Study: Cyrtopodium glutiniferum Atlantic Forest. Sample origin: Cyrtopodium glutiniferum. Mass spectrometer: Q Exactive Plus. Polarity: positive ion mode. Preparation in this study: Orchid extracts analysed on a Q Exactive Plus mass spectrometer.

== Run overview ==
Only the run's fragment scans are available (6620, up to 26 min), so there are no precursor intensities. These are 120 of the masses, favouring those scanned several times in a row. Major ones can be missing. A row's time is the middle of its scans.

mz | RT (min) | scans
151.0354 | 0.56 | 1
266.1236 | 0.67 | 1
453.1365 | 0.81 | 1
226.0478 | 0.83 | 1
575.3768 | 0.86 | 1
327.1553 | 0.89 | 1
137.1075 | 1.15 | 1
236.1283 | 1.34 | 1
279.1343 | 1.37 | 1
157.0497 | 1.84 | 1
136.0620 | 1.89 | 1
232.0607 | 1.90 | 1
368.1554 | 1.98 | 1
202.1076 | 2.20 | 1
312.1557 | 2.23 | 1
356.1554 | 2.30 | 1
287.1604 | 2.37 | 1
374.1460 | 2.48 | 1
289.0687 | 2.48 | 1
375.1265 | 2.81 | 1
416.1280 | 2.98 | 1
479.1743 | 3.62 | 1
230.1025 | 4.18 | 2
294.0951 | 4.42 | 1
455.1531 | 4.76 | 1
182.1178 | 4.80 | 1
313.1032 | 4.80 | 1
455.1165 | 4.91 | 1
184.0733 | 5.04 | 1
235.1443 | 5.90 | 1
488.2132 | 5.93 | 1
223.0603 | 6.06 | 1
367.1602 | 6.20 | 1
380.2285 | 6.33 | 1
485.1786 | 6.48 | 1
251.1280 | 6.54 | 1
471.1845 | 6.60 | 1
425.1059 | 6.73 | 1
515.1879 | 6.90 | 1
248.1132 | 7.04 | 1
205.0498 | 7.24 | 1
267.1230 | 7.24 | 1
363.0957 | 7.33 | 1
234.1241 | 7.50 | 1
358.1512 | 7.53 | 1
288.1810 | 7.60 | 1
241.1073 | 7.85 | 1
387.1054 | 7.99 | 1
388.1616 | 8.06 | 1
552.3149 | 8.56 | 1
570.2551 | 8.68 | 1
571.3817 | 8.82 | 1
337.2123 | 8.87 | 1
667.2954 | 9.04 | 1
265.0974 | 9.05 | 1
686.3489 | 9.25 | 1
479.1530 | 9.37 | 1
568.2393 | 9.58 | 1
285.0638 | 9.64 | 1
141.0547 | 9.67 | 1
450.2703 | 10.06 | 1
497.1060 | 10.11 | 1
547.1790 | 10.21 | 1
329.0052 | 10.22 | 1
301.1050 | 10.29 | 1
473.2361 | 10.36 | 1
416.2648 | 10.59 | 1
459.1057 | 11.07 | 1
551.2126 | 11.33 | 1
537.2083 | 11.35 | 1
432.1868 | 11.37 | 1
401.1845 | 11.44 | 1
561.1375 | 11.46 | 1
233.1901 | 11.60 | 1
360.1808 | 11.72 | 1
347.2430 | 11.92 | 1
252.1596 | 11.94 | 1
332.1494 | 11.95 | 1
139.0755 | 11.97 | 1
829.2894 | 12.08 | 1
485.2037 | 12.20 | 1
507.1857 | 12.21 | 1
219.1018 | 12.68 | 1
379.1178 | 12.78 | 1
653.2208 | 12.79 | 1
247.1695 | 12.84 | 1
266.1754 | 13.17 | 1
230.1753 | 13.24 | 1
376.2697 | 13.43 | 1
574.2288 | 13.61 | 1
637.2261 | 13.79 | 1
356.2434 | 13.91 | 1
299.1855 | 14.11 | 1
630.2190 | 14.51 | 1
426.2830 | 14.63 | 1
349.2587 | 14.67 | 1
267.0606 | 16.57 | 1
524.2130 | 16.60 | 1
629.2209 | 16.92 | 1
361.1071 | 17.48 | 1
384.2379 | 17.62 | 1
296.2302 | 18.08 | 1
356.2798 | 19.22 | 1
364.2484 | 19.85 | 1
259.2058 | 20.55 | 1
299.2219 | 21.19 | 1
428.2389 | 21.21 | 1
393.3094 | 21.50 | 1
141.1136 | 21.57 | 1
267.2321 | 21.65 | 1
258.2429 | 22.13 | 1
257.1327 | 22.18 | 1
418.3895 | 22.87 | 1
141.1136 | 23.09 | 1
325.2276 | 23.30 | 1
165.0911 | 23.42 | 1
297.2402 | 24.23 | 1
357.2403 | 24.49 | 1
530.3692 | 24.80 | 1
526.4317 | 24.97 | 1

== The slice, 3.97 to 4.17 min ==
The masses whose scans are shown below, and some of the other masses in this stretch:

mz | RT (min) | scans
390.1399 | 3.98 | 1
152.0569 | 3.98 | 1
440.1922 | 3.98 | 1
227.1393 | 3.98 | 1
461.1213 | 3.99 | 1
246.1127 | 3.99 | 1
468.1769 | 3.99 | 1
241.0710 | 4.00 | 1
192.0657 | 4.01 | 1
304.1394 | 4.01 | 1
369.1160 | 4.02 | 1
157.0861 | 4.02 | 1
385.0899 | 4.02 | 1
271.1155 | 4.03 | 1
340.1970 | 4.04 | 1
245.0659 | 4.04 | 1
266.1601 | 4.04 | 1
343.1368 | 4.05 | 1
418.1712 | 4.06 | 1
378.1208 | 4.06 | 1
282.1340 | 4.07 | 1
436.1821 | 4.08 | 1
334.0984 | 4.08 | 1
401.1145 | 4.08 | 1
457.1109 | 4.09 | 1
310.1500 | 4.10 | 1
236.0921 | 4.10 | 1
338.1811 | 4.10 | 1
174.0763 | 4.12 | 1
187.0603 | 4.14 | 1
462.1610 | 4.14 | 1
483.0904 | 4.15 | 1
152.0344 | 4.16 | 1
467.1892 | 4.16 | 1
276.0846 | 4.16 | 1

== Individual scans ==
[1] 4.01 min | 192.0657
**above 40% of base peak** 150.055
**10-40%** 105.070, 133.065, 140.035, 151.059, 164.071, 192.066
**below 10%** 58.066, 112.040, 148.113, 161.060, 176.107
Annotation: Ion formula C10H10NO3+; adduct and structure open. (p = 0.96).
Peaks: 105.070 = C8H9+ (loss of C2HNO3); 112.040 = C5H6NO2+ (loss of C5H4O); 133.065 = C9H9O+ (loss of CHNO2); 140.035 = C6H6NO3+ (loss of C4H4); 150.055 = C8H8NO2+ (loss of C2H2O); 164.071 = C9H10NO2+ (loss of CO); 192.066 = precursor

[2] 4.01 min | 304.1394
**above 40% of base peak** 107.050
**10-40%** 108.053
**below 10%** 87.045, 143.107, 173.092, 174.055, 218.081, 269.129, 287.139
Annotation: Likely formula C13H18O7 ([M+NH4]+, ion C13H22NO7+). (p = 0.94).
Peaks: 87.045 = C4H7O2+; 107.050 = C7H7O+
Candidates for C13H18O7 [M+NH4]+, with the chance of each: Salicin, OCc1ccccc1OC1OC(CO)C(O)C(O)C1O 0.25; 2-hydroxybenzyl beta-d-glucopyranoside, OCC1OC(OCc2ccccc2O)C(O)C(O)C1O 0.03; OCc1ccccc1OC1C(CO)OC(O)C(O)C1O 0.03; other 0.69

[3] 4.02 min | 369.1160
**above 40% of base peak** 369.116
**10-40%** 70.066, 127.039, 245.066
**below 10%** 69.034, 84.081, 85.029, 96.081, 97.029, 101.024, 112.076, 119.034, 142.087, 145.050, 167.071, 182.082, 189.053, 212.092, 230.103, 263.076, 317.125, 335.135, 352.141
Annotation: Neutral losses: C6H12O6 to 189.053. Small ions: 142.087 C7H12NO2+, 127.039 C6H7O3+, 101.024 C4H5O3+, 96.081 C6H10N+, 85.029 C4H5O2+.

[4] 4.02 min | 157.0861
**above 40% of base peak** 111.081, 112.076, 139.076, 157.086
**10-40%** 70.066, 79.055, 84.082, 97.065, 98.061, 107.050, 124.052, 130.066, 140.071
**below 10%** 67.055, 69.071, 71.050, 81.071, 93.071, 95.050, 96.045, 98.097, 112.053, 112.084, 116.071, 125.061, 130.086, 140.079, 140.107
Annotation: Neutral losses: H2O to 139.076, CH2O2 to 111.081, C2H4O2 to 97.065. Small ions: 139.076 C8H11O2+, 125.061 C7H9O2+, 116.071 C5H10NO2+, 112.076 C6H10NO+, 111.081 C7H11O+, 98.061 C5H8NO+, 97.065 C6H9O+, 96.045 C5H6NO+, 95.050 C6H7O+, 93.071 C7H9+, 84.082 C5H10N+, 81.071 C6H9+, 79.055 C6H7+.

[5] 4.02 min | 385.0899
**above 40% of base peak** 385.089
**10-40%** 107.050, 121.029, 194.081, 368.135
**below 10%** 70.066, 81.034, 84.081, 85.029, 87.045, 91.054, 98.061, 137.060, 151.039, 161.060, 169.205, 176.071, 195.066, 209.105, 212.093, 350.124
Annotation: Small ions: 107.050 C7H7O+, 98.061 C5H8NO+, 91.054 C7H7+, 87.045 C4H7O2+, 85.029 C4H5O2+, 84.081 C5H10N+, 81.034 C5H5O+, 70.066 C4H8N+.

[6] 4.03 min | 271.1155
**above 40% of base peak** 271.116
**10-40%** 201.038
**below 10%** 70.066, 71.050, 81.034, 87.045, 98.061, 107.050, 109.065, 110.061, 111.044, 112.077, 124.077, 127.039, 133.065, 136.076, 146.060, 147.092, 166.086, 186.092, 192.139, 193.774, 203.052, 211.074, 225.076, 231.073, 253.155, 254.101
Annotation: Neutral losses: C5H8 to 203.052. Small ions: 136.076 C8H10NO+, 110.061 C6H8NO+, 109.065 C7H9O+, 107.050 C7H7O+, 98.061 C5H8NO+, 87.045 C4H7O2+, 81.034 C5H5O+, 71.050 C4H7O+, 70.066 C4H8N+.

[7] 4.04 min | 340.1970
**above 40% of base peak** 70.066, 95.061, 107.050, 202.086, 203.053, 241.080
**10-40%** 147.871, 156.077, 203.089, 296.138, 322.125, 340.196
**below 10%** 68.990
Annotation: Small ions: 107.050 C7H7O+, 95.061 C5H7N2+, 70.066 C4H8N+.

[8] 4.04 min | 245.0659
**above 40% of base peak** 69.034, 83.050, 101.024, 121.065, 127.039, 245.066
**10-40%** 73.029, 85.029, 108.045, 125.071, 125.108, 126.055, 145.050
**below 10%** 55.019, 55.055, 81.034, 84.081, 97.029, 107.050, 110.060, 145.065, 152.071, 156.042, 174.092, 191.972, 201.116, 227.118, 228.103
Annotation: Ion formula C10H13O7+; adduct and structure open. (p = 0.99).
Peaks: 55.019 = C3H3O+; 55.055 = C4H7+; 69.034 = C4H5O+; 73.029 = C3H5O2+; 81.034 = C5H5O+; 83.050 = C5H7O+; 85.029 = C4H5O2+; 97.029 = C5H5O2+; 101.024 = C4H5O3+; 107.050 = C7H7O+; 121.065 = C8H9O+; 127.039 = C6H7O3+; 145.050 = C6H9O4+; 245.066 = precursor

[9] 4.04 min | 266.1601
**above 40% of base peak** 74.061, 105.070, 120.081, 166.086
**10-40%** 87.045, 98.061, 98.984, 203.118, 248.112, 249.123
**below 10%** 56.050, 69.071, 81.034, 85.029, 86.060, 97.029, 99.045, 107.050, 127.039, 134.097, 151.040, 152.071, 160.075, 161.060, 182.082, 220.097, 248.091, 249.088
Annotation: Tentative composition C11H24NO6+. (p = 0.60).
Peaks: 56.050 = C3H6N+; 69.071 = C5H9+; 74.061 = C3H8NO+; 81.034 = C5H5O+; 85.029 = C4H5O2+; 86.060 = C4H8NO+; 87.045 = C4H7O2+; 97.029 = C5H5O2+; 98.061 = C5H8NO+; 99.045 = C5H7O2+; 105.070 = C8H9+; 107.050 = C7H7O+; 120.081 = C8H10N+; 127.039 = C6H7O3+; 134.097 = C9H12N+; 152.071 = C8H10NO2+; 166.086 = C9H12NO2+; 182.082 = C9H12NO3+

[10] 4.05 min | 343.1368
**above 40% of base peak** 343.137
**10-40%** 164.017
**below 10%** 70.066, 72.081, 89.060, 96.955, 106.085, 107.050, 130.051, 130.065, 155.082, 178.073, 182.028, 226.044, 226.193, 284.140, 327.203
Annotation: Ion formula C14H24NaO8+; adduct and structure open. Another ion of the same compound would help confirm this.

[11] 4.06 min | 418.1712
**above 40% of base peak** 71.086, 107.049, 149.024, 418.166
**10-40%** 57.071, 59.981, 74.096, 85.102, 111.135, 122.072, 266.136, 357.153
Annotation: Small ions: 122.072 C6H8N3+, 107.049 C7H7O+, 85.102 C6H13+, 71.086 C5H11+.

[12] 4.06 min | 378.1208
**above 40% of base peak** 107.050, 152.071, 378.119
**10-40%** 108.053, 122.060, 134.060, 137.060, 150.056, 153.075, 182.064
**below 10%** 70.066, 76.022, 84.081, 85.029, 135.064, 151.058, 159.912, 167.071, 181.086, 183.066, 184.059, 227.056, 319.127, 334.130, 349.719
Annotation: Small ions: 152.071 C8H10NO2+, 122.060 C7H8NO+, 107.050 C7H7O+, 85.029 C4H5O2+, 70.066 C4H8N+.

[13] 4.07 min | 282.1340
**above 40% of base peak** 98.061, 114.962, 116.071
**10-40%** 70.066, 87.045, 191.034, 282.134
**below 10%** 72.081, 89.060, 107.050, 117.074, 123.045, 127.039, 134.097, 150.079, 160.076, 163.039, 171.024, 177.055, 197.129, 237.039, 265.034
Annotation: Likely formula C14H19NO5 ([M+H]+, ion C14H20NO5+). (p = 0.93).
Peaks: 70.066 = C4H8N+; 72.081 = C4H10N+; 87.045 = C4H7O2+; 89.060 = C4H9O2+; 98.061 = C5H8NO+; 107.050 = C7H7O+; 116.071 = C5H10NO2+; 127.039 = C6H7O3+; 134.097 = C9H12N+; 163.039 = C9H7O3+; 177.055 = C10H9O3+; 282.134 = precursor

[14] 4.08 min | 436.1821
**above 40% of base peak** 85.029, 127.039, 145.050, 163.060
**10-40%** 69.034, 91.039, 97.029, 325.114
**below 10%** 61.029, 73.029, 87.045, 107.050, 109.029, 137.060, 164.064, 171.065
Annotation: Likely formula C18H26O11 ([M+NH4]+, ion C18H30NO11+). (p = 0.98). Class: Phenol ethers.
Peaks: 61.029 = C2H5O2+; 69.034 = C4H5O+; 73.029 = C3H5O2+; 85.029 = C4H5O2+; 91.039 = C3H7O3+; 97.029 = C5H5O2+; 107.050 = C7H7O+; 109.029 = C6H5O2+; 127.039 = C6H7O3+; 145.050 = C6H9O4+; 163.060 = C6H11O5+; 325.114 = C12H21O10+
Candidates for C18H26O11 [M+NH4]+, with the chance of each: OCC1OC(OC2C(Oc3ccccc3)OC(CO)C(O)C2O)C(O)C(O)C1O 0.23; OCC1OC(OC2C(CO)OC(Oc3ccccc3)C(O)C2O)C(O)C(O)C1O 0.18; other 0.59

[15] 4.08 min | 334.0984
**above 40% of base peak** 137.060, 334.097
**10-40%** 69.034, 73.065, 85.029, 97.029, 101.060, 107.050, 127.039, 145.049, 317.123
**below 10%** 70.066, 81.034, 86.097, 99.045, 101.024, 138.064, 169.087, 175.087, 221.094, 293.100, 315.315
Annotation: Small ions: 127.039 C6H7O3+, 107.050 C7H7O+, 101.060 C5H9O2+, 101.024 C4H5O3+, 99.045 C5H7O2+, 97.029 C5H5O2+, 86.097 C5H12N+, 85.029 C4H5O2+, 81.034 C5H5O+, 73.065 C4H9O+, 70.066 C4H8N+, 69.034 C4H5O+.

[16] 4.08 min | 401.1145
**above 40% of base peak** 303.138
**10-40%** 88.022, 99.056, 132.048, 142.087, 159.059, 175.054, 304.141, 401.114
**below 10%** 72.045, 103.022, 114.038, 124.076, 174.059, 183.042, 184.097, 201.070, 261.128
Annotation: [M+H]+ of C13H25N2O8PS; a weak lead is S-acetylphosphopantotheine, CC(=O)SCCNC(=O)CCNC(=O)C(O)C(C)(C)COP(=O)(O)O or something close to it. (p = 0.53).
Peaks: 72.045 = C3H6NO+; 88.022 = C3H6NS+; 99.056 = C4H7N2O+; 103.022 = C4H7OS+; 114.038 = C5H8NS+; 124.076 = C7H10NO+; 132.048 = C5H10NOS+; 142.087 = C7H12NO2+; 159.059 = C6H11N2OS+; 174.059 = C7H12NO2S+; 175.054 = C6H11N2O2S+; 184.097 = C9H14NO3+; 201.070 = C8H13N2O2S+; 261.128 = C11H21N2O3S+; 303.138 = C13H23N2O4S+ (loss of H3PO4); 401.114 = precursor
Candidates for C13H25N2O8PS [M+H]+, with the chance of each: S-acetylphosphopantotheine, CC(=O)SCCNC(=O)CCNC(=O)C(O)C(C)(C)COP(=O)(O)O 0.40; other 0.60

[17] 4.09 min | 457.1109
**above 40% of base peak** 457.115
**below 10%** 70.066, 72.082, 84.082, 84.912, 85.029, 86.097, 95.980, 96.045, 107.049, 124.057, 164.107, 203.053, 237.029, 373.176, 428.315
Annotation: Elutes with scan 14, and together they fit one molecule, C18H26O11, as [M+NH4]+ there and [M+K]+ here. Going by this scan only: Small ions: 164.107 C10H14NO+, 107.049 C7H7O+, 96.045 C5H6NO+, 86.097 C5H12N+, 85.029 C4H5O2+, 70.066 C4H8N+.

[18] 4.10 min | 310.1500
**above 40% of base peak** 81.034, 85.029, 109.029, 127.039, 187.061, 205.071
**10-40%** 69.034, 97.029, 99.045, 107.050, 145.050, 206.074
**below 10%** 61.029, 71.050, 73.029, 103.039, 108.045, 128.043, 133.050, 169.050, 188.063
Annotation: Likely formula C12H20O8 ([M+NH4]+, ion C12H24NO8+). (p = 0.99).
Peaks: 61.029 = C2H5O2+; 69.034 = C4H5O+; 71.050 = C4H7O+; 73.029 = C3H5O2+; 81.034 = C5H5O+; 85.029 = C4H5O2+; 97.029 = C5H5O2+; 99.045 = C5H7O2+; 103.039 = C4H7O3+; 107.050 = C7H7O+; 109.029 = C6H5O2+; 127.039 = C6H7O3+; 145.050 = C6H9O4+; 169.050 = C8H9O4+; 205.071 = C8H13O6+

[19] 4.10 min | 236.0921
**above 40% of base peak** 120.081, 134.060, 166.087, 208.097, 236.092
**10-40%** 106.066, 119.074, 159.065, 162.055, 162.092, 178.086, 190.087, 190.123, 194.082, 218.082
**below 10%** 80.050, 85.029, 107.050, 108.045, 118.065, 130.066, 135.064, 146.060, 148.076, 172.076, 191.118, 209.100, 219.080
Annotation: [M+H]+ of C12H13NO4; best candidate, uncertain: 2-(2-oxopropanoylamino)-3-phenylpropanoic acid, CC(=O)C(=O)NC(Cc1ccccc1)C(=O)O. (p = 0.63).
Peaks: 80.050 = C5H6N+; 85.029 = C4H5O2+; 106.066 = C7H8N+; 107.050 = C7H7O+; 108.045 = C6H6NO+; 118.065 = C8H8N+; 119.074 = C8H9N+•; 120.081 = C8H10N+; 130.066 = C9H8N+; 134.060 = C8H8NO+; 146.060 = C9H8NO+ (loss of C3H6O3); 148.076 = C9H10NO+ (loss of C3H4O3); 159.065 = C7H11O4+ (loss of C5H3N); 162.055 = C9H8NO2+ (loss of C3H6O2); 162.092 = C10H12NO+ (loss of C2H2O3); 166.087 = C9H12NO2+ (loss of C3H2O2); 172.076 = C11H10NO+ (loss of CH2O2 + H2O); 178.086 = C10H12NO2+ (loss of C2H2O2); 190.087 = C11H12NO2+ (loss of CH2O2); 194.082 = C10H12NO3+ (loss of C2H2O); 208.097 = C11H14NO3+ (loss of CO); 218.082 = C12H12NO3+ (loss of H2O); 236.092 = precursor
Candidates for C12H13NO4 [M+H]+, with the chance of each: 2-(2-oxopropanoylamino)-3-phenylpropanoic acid, CC(=O)C(=O)NC(Cc1ccccc1)C(=O)O 0.63; other 0.37

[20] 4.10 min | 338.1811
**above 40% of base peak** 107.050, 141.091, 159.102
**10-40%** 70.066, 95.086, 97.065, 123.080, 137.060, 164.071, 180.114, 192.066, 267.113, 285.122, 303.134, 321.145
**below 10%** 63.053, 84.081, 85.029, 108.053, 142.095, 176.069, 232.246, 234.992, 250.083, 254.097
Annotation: Ion formula C14H28NO8+; adduct and structure open. (p = 0.98).
Peaks: 85.029 = C4H5O2+; 95.086 = C7H11+; 97.065 = C6H9O+; 107.050 = C7H7O+; 123.080 = C8H11O+; 137.060 = C8H9O2+; 141.091 = C8H13O2+; 159.102 = C8H15O3+; 164.071 = C9H10NO2+

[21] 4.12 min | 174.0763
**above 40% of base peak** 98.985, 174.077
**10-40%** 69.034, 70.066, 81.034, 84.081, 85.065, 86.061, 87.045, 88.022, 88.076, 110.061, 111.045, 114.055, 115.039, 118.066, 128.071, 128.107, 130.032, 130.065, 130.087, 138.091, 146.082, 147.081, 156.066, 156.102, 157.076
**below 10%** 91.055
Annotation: Ion formula C7H12NO4+; adduct and structure open. (p = 0.99).
Peaks: 69.034 = C4H5O+; 70.066 = C4H8N+; 81.034 = C5H5O+ (loss of C2H7NO3); 84.081 = C5H10N+ (loss of C2H2O4); 85.065 = C5H9O+ (loss of C2H3NO3); 86.061 = C4H8NO+ (loss of C3H4O3); 87.045 = C4H7O2+ (loss of C3H5NO2); 88.076 = C4H10NO+ (loss of C3H2O3); 110.061 = C6H8NO+ (loss of CH2O2 + H2O); 111.045 = C6H7O2+ (loss of CH5NO2); 114.055 = C5H8NO2+ (loss of C2H4O2); 115.039 = C5H7O3+ (loss of C2H5NO); 128.071 = C6H10NO2+ (loss of CH2O2); 130.087 = C6H12NO2+ (loss of CO2); 146.082 = C6H12NO3+ (loss of CO); 156.066 = C7H10NO3+ (loss of H2O); 174.077 = precursor

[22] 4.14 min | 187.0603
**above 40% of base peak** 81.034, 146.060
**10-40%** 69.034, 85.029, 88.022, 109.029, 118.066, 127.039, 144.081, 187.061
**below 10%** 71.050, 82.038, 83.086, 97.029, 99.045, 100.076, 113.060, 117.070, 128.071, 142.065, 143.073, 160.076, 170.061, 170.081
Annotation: Ion formula C8H11O5+; adduct and structure open. A better scan would help confirm this. Much of the strong signal is not assigned to this ion.

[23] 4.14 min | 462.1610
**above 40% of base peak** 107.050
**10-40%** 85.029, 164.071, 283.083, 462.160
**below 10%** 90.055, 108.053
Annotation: Tentative composition C19H28NO12+. (p = 0.53).
Peaks: 85.029 = C4H5O2+; 107.050 = C7H7O+; 164.071 = C9H10NO2+; 283.083 = C13H15O7+; 462.160 = precursor

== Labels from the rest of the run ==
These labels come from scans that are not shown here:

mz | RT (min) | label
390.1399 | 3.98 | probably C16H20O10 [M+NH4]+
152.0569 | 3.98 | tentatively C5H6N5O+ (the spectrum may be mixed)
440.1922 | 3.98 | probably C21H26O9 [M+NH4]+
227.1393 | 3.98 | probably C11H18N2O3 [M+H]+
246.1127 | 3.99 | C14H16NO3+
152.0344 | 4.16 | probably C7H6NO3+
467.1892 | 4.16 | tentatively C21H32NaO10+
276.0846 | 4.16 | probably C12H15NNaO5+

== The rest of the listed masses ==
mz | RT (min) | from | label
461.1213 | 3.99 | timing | probably [M+K]+ of the molecule that gives 440.1922 (C21H26O9)
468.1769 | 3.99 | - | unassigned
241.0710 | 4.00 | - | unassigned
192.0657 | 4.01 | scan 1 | C10H10NO3+
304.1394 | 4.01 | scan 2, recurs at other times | probably C13H18O7 [M+NH4]+ (perhaps background, or a peak's tail)
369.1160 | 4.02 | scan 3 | unassigned
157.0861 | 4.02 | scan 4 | unassigned
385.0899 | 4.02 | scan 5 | unassigned
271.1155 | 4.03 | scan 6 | unassigned
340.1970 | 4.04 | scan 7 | unassigned
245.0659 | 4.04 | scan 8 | C10H13O7+
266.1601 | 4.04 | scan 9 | tentatively C11H24NO6+
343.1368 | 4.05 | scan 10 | probably C14H24NaO8+
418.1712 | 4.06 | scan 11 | unassigned
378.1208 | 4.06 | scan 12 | unassigned
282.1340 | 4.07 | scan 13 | probably C14H19NO5 [M+H]+
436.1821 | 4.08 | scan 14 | probably C18H26O11 [M+NH4]+
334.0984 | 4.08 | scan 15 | unassigned
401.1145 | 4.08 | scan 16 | tentatively S-acetylphosphopantotheine or an isomer, C13H25N2O8PS [M+H]+
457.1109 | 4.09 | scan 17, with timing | probably [M+K]+ of the molecule that gives 436.1821 (C18H26O11)
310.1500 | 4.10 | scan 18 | probably C12H20O8 [M+NH4]+
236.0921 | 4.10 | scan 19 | tentatively 2-(2-oxopropanoylamino)-3-phenylpropanoic acid, C12H13NO4 [M+H]+
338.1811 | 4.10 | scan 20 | C14H28NO8+
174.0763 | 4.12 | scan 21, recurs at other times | C7H12NO4+ (perhaps background, or a peak's tail)
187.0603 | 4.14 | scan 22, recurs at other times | probably C8H11O5+ (the spectrum may be mixed) (perhaps background, or a peak's tail)
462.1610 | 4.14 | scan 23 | tentatively C19H28NO12+
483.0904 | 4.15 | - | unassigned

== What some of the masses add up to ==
- At 3.98 min, 2 masses probably come from one molecule, C21H26O9: 440.1922 [M+NH4]+ and 461.1213 [M+K]+.
- At 4.08 min, 2 masses probably come from one molecule, C18H26O11: 436.1821 [M+NH4]+ and 457.1109 [M+K]+.